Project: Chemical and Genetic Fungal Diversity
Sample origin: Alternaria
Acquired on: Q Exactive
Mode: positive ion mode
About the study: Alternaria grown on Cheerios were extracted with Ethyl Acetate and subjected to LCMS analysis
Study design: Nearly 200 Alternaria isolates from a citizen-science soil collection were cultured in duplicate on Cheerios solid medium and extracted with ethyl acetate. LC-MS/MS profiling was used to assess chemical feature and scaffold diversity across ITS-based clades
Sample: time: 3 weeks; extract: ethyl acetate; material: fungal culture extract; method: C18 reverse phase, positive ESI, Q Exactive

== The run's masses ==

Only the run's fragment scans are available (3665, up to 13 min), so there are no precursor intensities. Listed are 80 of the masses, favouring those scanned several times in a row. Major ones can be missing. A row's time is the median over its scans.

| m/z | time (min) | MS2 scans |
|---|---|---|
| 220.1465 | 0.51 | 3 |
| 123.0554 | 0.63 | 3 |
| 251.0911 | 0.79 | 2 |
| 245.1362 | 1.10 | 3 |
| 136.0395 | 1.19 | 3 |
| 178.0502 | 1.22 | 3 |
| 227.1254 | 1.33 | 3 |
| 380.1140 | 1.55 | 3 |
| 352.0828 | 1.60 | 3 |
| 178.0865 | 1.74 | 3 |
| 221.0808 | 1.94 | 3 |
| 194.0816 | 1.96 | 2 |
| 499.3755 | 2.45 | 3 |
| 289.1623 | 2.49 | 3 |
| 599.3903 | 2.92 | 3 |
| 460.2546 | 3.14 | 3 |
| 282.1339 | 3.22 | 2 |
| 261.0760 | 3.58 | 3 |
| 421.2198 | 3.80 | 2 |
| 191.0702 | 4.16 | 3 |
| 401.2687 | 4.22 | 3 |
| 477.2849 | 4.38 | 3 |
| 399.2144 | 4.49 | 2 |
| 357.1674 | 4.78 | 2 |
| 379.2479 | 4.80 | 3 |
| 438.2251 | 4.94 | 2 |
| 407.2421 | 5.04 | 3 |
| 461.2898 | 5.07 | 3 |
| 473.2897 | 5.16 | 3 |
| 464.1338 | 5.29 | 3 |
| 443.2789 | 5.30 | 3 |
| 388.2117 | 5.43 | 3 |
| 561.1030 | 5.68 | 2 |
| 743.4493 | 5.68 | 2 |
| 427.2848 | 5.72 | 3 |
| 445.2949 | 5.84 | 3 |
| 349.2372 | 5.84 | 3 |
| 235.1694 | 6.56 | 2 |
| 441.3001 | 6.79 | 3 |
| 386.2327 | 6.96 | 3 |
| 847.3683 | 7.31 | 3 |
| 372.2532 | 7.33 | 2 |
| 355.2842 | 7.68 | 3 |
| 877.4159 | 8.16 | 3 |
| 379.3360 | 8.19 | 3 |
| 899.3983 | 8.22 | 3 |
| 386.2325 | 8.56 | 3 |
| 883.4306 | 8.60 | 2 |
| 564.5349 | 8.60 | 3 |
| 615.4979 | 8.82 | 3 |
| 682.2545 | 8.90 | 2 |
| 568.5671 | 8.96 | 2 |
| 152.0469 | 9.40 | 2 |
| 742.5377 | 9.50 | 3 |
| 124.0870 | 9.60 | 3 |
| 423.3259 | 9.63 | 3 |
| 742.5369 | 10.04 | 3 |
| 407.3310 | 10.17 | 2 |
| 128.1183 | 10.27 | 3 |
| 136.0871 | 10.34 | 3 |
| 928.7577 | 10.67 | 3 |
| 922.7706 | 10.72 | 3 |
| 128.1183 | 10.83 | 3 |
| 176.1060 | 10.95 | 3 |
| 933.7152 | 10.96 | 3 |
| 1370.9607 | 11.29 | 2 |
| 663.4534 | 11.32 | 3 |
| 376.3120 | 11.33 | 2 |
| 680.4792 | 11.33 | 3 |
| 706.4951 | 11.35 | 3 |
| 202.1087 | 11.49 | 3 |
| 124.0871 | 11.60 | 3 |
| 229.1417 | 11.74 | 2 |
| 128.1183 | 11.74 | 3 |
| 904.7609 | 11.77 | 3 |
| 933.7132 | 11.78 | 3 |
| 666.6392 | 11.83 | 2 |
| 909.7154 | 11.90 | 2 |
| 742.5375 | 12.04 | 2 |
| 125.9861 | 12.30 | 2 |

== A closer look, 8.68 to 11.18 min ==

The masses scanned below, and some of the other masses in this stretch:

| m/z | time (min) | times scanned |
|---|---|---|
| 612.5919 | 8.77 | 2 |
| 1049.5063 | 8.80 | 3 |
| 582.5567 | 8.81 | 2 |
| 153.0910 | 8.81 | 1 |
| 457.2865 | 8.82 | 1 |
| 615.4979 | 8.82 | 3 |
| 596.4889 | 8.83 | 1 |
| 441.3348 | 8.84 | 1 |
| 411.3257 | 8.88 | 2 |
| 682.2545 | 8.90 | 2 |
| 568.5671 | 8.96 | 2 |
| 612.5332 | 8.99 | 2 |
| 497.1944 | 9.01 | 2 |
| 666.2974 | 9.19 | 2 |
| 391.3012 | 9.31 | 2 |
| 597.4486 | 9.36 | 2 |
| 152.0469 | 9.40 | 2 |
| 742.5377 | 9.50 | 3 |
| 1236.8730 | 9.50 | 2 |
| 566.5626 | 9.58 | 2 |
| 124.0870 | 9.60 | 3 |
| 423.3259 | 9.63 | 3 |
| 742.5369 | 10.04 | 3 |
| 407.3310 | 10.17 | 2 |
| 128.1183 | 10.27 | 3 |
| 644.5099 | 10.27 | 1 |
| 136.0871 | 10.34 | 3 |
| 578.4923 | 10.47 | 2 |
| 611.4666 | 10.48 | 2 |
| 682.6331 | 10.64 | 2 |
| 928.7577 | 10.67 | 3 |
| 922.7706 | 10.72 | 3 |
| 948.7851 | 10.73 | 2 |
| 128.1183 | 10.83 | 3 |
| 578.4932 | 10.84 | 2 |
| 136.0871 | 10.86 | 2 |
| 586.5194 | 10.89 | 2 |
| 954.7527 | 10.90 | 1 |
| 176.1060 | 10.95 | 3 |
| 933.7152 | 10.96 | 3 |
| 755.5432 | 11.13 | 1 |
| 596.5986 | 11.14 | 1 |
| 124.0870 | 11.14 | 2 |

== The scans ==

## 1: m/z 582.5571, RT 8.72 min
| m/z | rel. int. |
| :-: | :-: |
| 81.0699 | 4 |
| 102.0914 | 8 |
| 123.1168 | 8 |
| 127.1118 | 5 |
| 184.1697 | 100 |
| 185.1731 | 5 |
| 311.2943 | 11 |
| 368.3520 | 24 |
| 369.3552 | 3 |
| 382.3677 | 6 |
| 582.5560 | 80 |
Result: Ion formula probably C35H72N3O3+. A better scan would help confirm this.
Peaks: 582.5560 precursor; 382.3677 C24H48NO2+; 368.3520 C23H46NO2+; 311.2943 C20H39O2+; 184.1697 C11H22NO+; 127.1118 C8H15O+; 123.1168 C9H15+; 102.0914 C5H12NO+

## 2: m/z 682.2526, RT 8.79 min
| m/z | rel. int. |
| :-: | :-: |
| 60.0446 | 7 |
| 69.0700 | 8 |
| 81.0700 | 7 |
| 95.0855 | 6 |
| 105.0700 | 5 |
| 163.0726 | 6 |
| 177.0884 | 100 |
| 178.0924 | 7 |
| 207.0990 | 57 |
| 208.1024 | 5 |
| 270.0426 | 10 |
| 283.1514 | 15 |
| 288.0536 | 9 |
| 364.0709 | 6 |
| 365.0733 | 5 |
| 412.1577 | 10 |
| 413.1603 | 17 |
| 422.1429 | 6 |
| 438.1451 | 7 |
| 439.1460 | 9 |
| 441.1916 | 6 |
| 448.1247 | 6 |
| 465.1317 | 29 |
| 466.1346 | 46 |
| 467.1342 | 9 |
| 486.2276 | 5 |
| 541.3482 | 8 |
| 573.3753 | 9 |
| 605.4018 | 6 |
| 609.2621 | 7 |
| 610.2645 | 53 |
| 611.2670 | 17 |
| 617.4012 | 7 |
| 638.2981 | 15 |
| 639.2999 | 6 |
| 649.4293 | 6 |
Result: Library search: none. No confident formula. Fragments with one fitting formula: 105.0700 C8H9+, 95.0855 C7H11+, 81.0700 C6H9+, 69.0700 C5H9+, 60.0446 C2H6NO+.

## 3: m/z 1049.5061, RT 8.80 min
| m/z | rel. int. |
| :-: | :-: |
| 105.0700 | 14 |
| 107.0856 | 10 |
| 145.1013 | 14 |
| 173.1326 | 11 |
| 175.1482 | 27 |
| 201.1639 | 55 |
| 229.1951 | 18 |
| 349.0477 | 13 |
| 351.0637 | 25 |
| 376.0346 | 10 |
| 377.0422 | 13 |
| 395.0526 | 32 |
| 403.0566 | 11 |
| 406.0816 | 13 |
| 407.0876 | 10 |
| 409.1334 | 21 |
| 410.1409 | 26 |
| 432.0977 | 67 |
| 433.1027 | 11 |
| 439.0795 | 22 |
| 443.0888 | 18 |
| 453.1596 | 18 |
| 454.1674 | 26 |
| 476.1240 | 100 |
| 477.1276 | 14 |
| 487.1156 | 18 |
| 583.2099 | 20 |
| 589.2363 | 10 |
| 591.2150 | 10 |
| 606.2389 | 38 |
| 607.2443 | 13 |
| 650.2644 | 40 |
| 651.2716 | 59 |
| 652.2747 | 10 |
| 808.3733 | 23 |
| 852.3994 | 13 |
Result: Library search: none. No confident formula. Fragments with one fitting formula: 173.1326 C13H17+, 145.1013 C11H13+, 107.0856 C8H11+, 105.0700 C8H9+.

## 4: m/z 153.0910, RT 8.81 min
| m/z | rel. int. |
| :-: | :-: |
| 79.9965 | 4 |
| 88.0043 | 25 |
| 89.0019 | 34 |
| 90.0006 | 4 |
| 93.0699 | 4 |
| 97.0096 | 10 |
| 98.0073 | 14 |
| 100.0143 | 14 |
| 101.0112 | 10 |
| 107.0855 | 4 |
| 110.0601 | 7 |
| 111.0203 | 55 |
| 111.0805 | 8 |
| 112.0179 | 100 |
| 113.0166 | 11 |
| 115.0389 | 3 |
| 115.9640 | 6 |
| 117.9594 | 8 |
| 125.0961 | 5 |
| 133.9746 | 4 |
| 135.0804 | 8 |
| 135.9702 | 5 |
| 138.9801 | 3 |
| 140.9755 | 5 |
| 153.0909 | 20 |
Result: Ion formula C9H13O2+; adduct and structure open. A better scan would help confirm this. Some main peaks are unassigned, so the spectrum may be mixed.

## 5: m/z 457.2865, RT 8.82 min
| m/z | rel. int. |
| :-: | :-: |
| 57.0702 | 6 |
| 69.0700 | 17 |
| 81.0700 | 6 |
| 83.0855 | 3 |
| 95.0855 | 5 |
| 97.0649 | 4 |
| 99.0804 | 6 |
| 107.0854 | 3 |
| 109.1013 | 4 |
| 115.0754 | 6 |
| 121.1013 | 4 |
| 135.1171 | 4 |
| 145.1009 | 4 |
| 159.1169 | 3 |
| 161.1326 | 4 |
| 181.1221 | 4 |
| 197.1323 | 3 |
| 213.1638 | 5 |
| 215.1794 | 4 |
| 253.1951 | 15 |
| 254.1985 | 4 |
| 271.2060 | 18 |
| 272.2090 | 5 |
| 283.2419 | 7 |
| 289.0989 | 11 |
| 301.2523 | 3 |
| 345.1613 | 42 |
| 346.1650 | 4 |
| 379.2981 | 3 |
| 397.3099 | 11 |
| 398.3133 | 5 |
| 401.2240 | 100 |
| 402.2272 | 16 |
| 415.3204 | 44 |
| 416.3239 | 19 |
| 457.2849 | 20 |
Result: Ion formula probably C28H42O3P+. A better scan would help confirm this.
Peaks: 457.2849 precursor; 401.2240 C24H34O3P+; 345.1613 C20H26O3P+; 289.0989 C16H18O3P+; 283.2419 C21H31+; 253.1951 C19H25+; 215.1794 C16H23+; 213.1638 C16H21+; 161.1326 C12H17+; 109.1013 C8H13+; 95.0855 C7H11+; 81.0700 C6H9+; 69.0700 C5H9+; 57.0702 C4H9+
Possible structures for C28H41O3P [M+H]+ (probability): CC(C)(C)c1cc(C(C)(C)C)c2op(O)oc3c(C(C)(C)C)cc(C(C)(C)C)cc3c2c1 0.17; something else 0.83

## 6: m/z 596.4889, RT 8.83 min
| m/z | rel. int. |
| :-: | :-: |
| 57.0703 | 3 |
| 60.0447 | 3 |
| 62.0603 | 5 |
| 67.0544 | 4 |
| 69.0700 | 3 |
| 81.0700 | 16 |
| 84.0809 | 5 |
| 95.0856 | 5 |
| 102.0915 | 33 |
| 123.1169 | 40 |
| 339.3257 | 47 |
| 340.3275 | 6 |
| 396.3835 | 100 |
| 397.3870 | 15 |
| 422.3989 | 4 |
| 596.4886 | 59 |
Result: Likely formula C35H65NO6 ([M+H]+, ion C35H66NO6+). Likely class: Fatty Acyls.
Peaks: 596.4886 precursor; 422.3989 C27H52NO2+; 396.3835 C25H50NO2+; 339.3257 C22H43O2+; 123.1169 C9H15+; 102.0915 C5H12NO+; 95.0856 C7H11+; 84.0809 C5H10N+; 81.0700 C6H9+; 62.0603 C2H8NO+
Possible structures for C35H65NO6 [M+H]+ (probability): CCCCCCCCCCCCCCCCCCCC(=O)OCCN1C(C)(C)CC(OC(=O)CCC(=O)O)CC1(C)C (in silico) 0.15; something else 0.85

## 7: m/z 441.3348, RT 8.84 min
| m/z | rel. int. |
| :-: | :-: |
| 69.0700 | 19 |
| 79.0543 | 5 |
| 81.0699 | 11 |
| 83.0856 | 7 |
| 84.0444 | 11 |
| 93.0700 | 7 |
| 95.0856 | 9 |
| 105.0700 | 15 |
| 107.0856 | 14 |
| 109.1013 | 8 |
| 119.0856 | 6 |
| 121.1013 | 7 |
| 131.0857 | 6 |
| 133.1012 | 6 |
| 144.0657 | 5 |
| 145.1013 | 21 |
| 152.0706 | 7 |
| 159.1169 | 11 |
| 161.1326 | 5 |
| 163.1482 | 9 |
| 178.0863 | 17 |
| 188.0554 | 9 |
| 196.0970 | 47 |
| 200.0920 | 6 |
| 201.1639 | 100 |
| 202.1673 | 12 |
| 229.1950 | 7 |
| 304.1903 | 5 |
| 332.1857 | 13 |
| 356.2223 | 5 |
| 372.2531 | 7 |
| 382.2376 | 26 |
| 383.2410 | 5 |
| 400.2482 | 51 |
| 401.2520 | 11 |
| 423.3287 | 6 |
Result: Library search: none. No confident formula. Fragments with one fitting formula: 163.1482 C12H19+, 159.1169 C12H15+, 152.0706 C8H10NO2+, 145.1013 C11H13+, 144.0657 C6H10NO3+, 133.1012 C10H13+, 131.0857 C10H11+, 119.0856 C9H11+, 109.1013 C8H13+, 107.0856 C8H11+, 105.0700 C8H9+, 95.0856 C7H11+, 93.0700 C7H9+, 84.0444 C4H6NO+, 83.0856 C6H11+, 81.0699 C6H9+, 79.0543 C6H7+, 69.0700 C5H9+.

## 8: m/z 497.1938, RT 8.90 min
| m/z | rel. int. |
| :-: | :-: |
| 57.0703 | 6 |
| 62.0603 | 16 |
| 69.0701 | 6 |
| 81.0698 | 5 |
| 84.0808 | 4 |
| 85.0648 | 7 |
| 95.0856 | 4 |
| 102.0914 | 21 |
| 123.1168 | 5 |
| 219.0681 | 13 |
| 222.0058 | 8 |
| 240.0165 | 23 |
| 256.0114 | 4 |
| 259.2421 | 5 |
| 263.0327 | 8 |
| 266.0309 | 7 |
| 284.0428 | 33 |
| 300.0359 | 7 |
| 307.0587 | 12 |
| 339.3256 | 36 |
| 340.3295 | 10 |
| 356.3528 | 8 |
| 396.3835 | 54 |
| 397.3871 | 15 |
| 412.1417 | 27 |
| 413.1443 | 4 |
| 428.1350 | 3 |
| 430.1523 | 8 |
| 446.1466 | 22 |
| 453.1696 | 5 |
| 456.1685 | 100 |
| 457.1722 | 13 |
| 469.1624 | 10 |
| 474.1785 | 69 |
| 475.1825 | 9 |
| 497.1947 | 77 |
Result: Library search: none. No confident formula. Fragments with one fitting formula: 123.1168 C9H15+, 102.0914 C5H12NO+, 85.0648 C5H9O+, 81.0698 C6H9+, 69.0701 C5H9+, 62.0603 C2H8NO+, 57.0703 C4H9+.

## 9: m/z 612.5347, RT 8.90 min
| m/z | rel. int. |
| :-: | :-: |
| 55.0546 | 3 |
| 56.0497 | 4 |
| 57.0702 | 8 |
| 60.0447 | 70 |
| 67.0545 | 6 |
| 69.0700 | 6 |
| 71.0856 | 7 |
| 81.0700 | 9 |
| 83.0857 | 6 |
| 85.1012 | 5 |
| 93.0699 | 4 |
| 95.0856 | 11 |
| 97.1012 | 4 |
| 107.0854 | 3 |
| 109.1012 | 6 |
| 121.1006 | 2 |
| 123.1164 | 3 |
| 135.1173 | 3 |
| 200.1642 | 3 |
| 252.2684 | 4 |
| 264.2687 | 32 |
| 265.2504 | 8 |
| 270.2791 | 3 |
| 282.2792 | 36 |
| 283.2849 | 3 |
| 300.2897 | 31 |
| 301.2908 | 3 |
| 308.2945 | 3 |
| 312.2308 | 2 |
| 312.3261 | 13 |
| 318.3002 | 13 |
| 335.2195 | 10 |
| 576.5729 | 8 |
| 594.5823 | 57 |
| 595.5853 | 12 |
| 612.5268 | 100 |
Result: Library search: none. No confident formula. Fragments with one fitting formula: 109.1012 C8H13+, 97.1012 C7H13+, 95.0856 C7H11+, 93.0699 C7H9+, 85.1012 C6H13+, 83.0857 C6H11+, 81.0700 C6H9+, 71.0856 C5H11+, 69.0700 C5H9+, 67.0545 C5H7+, 60.0447 C2H6NO+, 57.0702 C4H9+, 56.0497 C3H6N+.

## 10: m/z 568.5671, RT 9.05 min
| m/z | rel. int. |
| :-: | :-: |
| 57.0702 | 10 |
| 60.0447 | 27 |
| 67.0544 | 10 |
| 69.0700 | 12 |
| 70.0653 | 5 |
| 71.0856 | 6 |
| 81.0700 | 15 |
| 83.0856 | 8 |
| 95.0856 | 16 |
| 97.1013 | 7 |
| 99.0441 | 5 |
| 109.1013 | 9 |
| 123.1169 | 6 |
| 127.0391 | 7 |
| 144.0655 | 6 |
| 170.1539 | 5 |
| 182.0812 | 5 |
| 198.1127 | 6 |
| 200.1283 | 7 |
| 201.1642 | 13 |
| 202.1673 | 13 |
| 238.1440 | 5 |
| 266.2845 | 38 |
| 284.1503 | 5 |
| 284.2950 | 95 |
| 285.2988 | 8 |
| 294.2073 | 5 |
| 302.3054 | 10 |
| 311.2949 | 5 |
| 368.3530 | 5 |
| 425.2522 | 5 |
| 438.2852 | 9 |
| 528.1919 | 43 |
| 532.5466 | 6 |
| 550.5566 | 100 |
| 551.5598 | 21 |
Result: Likely the lipid Cer 36:0;O2 (C36H73NO3, [M+H]+).
Peaks: 550.5566 C36H72NO2+; 532.5466 C36H70NO+; 368.3530 C23H46NO2+; 311.2949 C20H39O2+; 302.3054 C18H40NO2+; 284.2950 C18H38NO+; 266.2845 C18H36N+; 201.1642 C15H21+; 170.1539 C10H20NO+; 123.1169 C9H15+; 109.1013 C8H13+; 99.0441 C5H7O2+; 97.1013 C7H13+; 95.0856 C7H11+; 83.0856 C6H11+; 81.0700 C6H9+; 71.0856 C5H11+; 70.0653 C4H8N+; 69.0700 C5H9+; 67.0544 C5H7+; 60.0447 C2H6NO+; 57.0702 C4H9+

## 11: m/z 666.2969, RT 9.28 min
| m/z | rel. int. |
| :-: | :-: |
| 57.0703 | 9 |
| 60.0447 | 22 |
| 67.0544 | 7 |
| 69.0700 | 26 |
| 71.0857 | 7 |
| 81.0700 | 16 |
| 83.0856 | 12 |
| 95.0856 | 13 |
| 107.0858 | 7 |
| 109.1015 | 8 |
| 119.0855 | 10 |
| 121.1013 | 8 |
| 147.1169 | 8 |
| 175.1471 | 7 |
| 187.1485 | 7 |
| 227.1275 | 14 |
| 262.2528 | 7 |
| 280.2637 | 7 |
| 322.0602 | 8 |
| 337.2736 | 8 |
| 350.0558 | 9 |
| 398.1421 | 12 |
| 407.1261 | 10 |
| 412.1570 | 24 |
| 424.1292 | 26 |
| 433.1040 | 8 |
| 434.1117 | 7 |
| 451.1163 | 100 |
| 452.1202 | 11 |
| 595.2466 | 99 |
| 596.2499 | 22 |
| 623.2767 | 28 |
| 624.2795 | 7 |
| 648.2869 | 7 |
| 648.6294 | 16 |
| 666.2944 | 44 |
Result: Precursor ion composition C29H48NO16+; no structure assigned.
Peaks: 666.2944 precursor; 648.2869 C29H46NO15+; 623.2767 C27H45NO15+•; 595.2466 C25H41NO15+•; 424.1292 C12H26NO15+; 350.0558 C8H16NO14+; 337.2736 C21H37O3+; 280.2637 C18H34NO+; 262.2528 C18H32N+; 227.1275 C12H19O4+; 187.1485 C14H19+; 147.1169 C11H15+; 119.0855 C9H11+; 109.1015 C8H13+; 107.0858 C8H11+; 95.0856 C7H11+; 83.0856 C6H11+; 81.0700 C6H9+; 71.0857 C5H11+; 69.0700 C5H9+; 67.0544 C5H7+; 60.0447 C2H6NO+; 57.0703 C4H9+

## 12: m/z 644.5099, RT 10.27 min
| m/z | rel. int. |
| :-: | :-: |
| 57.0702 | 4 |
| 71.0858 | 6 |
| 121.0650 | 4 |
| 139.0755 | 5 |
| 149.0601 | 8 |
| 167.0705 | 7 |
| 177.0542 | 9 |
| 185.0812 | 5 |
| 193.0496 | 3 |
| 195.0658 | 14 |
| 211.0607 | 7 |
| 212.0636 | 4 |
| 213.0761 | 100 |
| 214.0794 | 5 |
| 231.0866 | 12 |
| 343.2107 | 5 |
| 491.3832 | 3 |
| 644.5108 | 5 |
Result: Likely formula C36H66O8 ([M+NH4]+, ion C36H70NO8+).
Peaks: 644.5108 precursor; 343.2107 C18H31O6+; 231.0866 C10H15O6+; 213.0761 C10H13O5+; 211.0607 C10H11O5+; 195.0658 C10H11O4+; 185.0812 C9H13O4+; 177.0542 C10H9O3+; 167.0705 C9H11O3+; 149.0601 C9H9O2+; 139.0755 C8H11O2+; 121.0650 C8H9O+; 71.0858 C5H11+; 57.0702 C4H9+

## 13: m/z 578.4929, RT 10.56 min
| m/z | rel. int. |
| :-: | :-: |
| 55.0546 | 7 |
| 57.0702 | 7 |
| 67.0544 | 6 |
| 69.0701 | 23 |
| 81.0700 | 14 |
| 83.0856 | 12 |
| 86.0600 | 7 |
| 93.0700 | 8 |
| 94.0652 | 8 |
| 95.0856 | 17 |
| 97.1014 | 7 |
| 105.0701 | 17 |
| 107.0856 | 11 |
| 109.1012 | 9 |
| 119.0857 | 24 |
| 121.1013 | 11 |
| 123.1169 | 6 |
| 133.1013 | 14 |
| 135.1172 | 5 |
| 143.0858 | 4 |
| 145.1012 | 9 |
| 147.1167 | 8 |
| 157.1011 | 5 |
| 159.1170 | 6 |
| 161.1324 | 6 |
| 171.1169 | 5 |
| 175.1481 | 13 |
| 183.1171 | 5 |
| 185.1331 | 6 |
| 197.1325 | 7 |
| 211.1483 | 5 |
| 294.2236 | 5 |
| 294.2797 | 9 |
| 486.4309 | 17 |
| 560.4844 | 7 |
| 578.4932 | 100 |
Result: The ion is best explained as C39H64NO2+.
Peaks: 578.4932 precursor; 560.4844 C39H62NO+; 486.4309 C32H56NO2+; 294.2797 C19H36NO+; 211.1483 C16H19+; 197.1325 C15H17+; 185.1331 C14H17+; 183.1171 C14H15+; 175.1481 C13H19+; 171.1169 C13H15+; 161.1324 C12H17+; 159.1170 C12H15+; 157.1011 C12H13+; 147.1167 C11H15+; 145.1012 C11H13+; 143.0858 C11H11+; 135.1172 C10H15+; 133.1013 C10H13+; 123.1169 C9H15+; 119.0857 C9H11+; 109.1012 C8H13+; 107.0856 C8H11+; 105.0701 C8H9+; 97.1014 C7H13+; 95.0856 C7H11+; 94.0652 C6H8N+; 93.0700 C7H9+; 86.0600 C4H8NO+; 83.0856 C6H11+; 81.0700 C6H9+; 69.0701 C5H9+; 67.0544 C5H7+; 57.0702 C4H9+; 55.0546 C4H7+

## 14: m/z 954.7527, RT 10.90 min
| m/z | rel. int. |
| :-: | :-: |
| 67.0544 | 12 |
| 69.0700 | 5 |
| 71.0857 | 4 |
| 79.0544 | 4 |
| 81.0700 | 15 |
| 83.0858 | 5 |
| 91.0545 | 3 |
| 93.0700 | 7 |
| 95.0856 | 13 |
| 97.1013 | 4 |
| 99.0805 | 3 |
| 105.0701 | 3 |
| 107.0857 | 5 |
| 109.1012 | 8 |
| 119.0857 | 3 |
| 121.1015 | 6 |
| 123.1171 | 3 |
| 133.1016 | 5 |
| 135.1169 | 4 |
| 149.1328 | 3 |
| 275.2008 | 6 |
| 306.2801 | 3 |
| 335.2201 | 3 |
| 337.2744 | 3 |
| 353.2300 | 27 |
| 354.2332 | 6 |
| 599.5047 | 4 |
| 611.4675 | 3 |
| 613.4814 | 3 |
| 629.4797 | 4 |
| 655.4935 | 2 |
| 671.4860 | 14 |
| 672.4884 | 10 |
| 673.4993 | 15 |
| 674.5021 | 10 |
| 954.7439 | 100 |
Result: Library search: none. No confident formula. Fragments with one fitting formula: 149.1328 C11H17+, 135.1169 C10H15+, 133.1016 C10H13+, 123.1171 C9H15+, 119.0857 C9H11+, 109.1012 C8H13+, 107.0857 C8H11+, 105.0701 C8H9+, 99.0805 C6H11O+, 97.1013 C7H13+, 95.0856 C7H11+, 93.0700 C7H9+, 91.0545 C7H7+, 83.0858 C6H11+, 81.0700 C6H9+, 79.0544 C6H7+, 71.0857 C5H11+, 69.0700 C5H9+, 67.0544 C5H7+.

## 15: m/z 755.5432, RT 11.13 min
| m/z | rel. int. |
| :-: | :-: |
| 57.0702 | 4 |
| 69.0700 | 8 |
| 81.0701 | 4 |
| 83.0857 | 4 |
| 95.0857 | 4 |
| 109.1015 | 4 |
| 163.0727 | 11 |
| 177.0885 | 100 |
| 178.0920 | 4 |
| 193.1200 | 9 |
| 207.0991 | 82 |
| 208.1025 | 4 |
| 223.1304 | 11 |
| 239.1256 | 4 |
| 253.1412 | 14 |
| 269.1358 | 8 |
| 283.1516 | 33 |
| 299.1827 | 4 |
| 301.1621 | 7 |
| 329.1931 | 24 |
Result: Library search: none. Tentative formulas, best first: C44H76NaO8+ 0.24. Fragments with one fitting formula: 69.0700 C5H9+.

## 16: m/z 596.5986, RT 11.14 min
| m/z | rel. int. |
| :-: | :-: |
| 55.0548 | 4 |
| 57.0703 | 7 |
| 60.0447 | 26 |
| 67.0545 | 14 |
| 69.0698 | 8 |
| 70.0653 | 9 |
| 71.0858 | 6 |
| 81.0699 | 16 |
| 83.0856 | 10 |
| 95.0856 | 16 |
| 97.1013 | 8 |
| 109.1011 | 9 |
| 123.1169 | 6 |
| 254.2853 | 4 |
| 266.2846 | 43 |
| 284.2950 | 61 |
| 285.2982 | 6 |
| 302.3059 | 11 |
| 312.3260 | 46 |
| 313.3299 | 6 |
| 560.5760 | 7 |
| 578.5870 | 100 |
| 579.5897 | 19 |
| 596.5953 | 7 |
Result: Likely formula C38H77NO3 ([M+H]+, ion C38H78NO3+). Likely class: Sphingolipids.
Peaks: 596.5953 precursor; 578.5870 C38H76NO2+; 560.5760 C38H74NO+; 312.3260 C20H42NO+; 302.3059 C18H40NO2+; 284.2950 C18H38NO+; 266.2846 C18H36N+; 254.2853 C17H36N+; 123.1169 C9H15+; 109.1011 C8H13+; 97.1013 C7H13+; 95.0856 C7H11+; 83.0856 C6H11+; 81.0699 C6H9+; 71.0858 C5H11+; 70.0653 C4H8N+; 69.0698 C5H9+; 67.0545 C5H7+; 60.0447 C2H6NO+; 57.0703 C4H9+; 55.0548 C4H7+

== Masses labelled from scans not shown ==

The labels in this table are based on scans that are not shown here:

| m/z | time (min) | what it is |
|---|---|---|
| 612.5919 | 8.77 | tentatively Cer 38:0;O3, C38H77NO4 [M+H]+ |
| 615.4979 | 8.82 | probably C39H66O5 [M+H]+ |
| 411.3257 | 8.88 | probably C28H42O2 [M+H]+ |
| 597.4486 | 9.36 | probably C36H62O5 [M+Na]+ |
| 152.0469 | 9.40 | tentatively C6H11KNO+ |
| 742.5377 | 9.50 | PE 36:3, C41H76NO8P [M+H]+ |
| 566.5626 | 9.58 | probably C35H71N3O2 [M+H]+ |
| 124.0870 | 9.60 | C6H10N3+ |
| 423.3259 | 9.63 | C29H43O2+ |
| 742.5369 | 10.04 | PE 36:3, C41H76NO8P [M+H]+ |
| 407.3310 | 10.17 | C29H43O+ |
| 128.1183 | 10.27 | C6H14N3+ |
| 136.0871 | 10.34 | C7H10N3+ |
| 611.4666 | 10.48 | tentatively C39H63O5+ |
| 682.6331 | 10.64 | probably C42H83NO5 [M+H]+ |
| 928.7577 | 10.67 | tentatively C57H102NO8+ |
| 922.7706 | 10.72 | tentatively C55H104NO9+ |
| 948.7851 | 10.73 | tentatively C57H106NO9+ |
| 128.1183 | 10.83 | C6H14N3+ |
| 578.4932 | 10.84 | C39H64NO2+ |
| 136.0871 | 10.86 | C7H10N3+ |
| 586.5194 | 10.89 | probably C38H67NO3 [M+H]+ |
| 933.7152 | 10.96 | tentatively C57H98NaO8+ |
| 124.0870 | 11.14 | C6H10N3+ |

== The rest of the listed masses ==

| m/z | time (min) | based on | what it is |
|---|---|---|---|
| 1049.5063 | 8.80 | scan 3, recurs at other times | unknown (perhaps background, or a peak's tail) |
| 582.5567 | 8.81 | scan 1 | tentatively C35H72N3O3+ |
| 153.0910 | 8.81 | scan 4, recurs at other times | probably C9H13O2+ (the spectrum may be mixed) (perhaps background, or a peak's tail) |
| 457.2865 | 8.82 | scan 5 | tentatively C28H42O3P+ |
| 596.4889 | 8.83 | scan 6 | probably C35H65NO6 [M+H]+ |
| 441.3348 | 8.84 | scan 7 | unknown |
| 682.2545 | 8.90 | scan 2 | unknown |
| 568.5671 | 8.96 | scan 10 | likely Cer 36:0;O2, C36H73NO3 [M+H]+ |
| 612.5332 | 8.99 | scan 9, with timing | probably [M+2Na-H]+ of the molecule that gives 568.5671 (likely Cer 36:0;O2) |
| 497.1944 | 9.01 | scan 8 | unknown |
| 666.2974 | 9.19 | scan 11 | C29H48NO16+ |
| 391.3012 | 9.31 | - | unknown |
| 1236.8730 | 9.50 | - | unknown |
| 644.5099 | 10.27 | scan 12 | probably C36H66O8 [M+NH4]+ |
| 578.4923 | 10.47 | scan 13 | C39H64NO2+ |
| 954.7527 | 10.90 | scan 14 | unknown |
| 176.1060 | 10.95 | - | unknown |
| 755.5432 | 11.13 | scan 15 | unknown |
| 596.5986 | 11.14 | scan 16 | probably C38H77NO3 [M+H]+ |

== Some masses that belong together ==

- At 8.96 min, 2 masses probably come from one molecule, likely Cer 36:0;O2 (C36H73NO3): 568.5671 [M+H]+ and 612.5332 [M+2Na-H]+.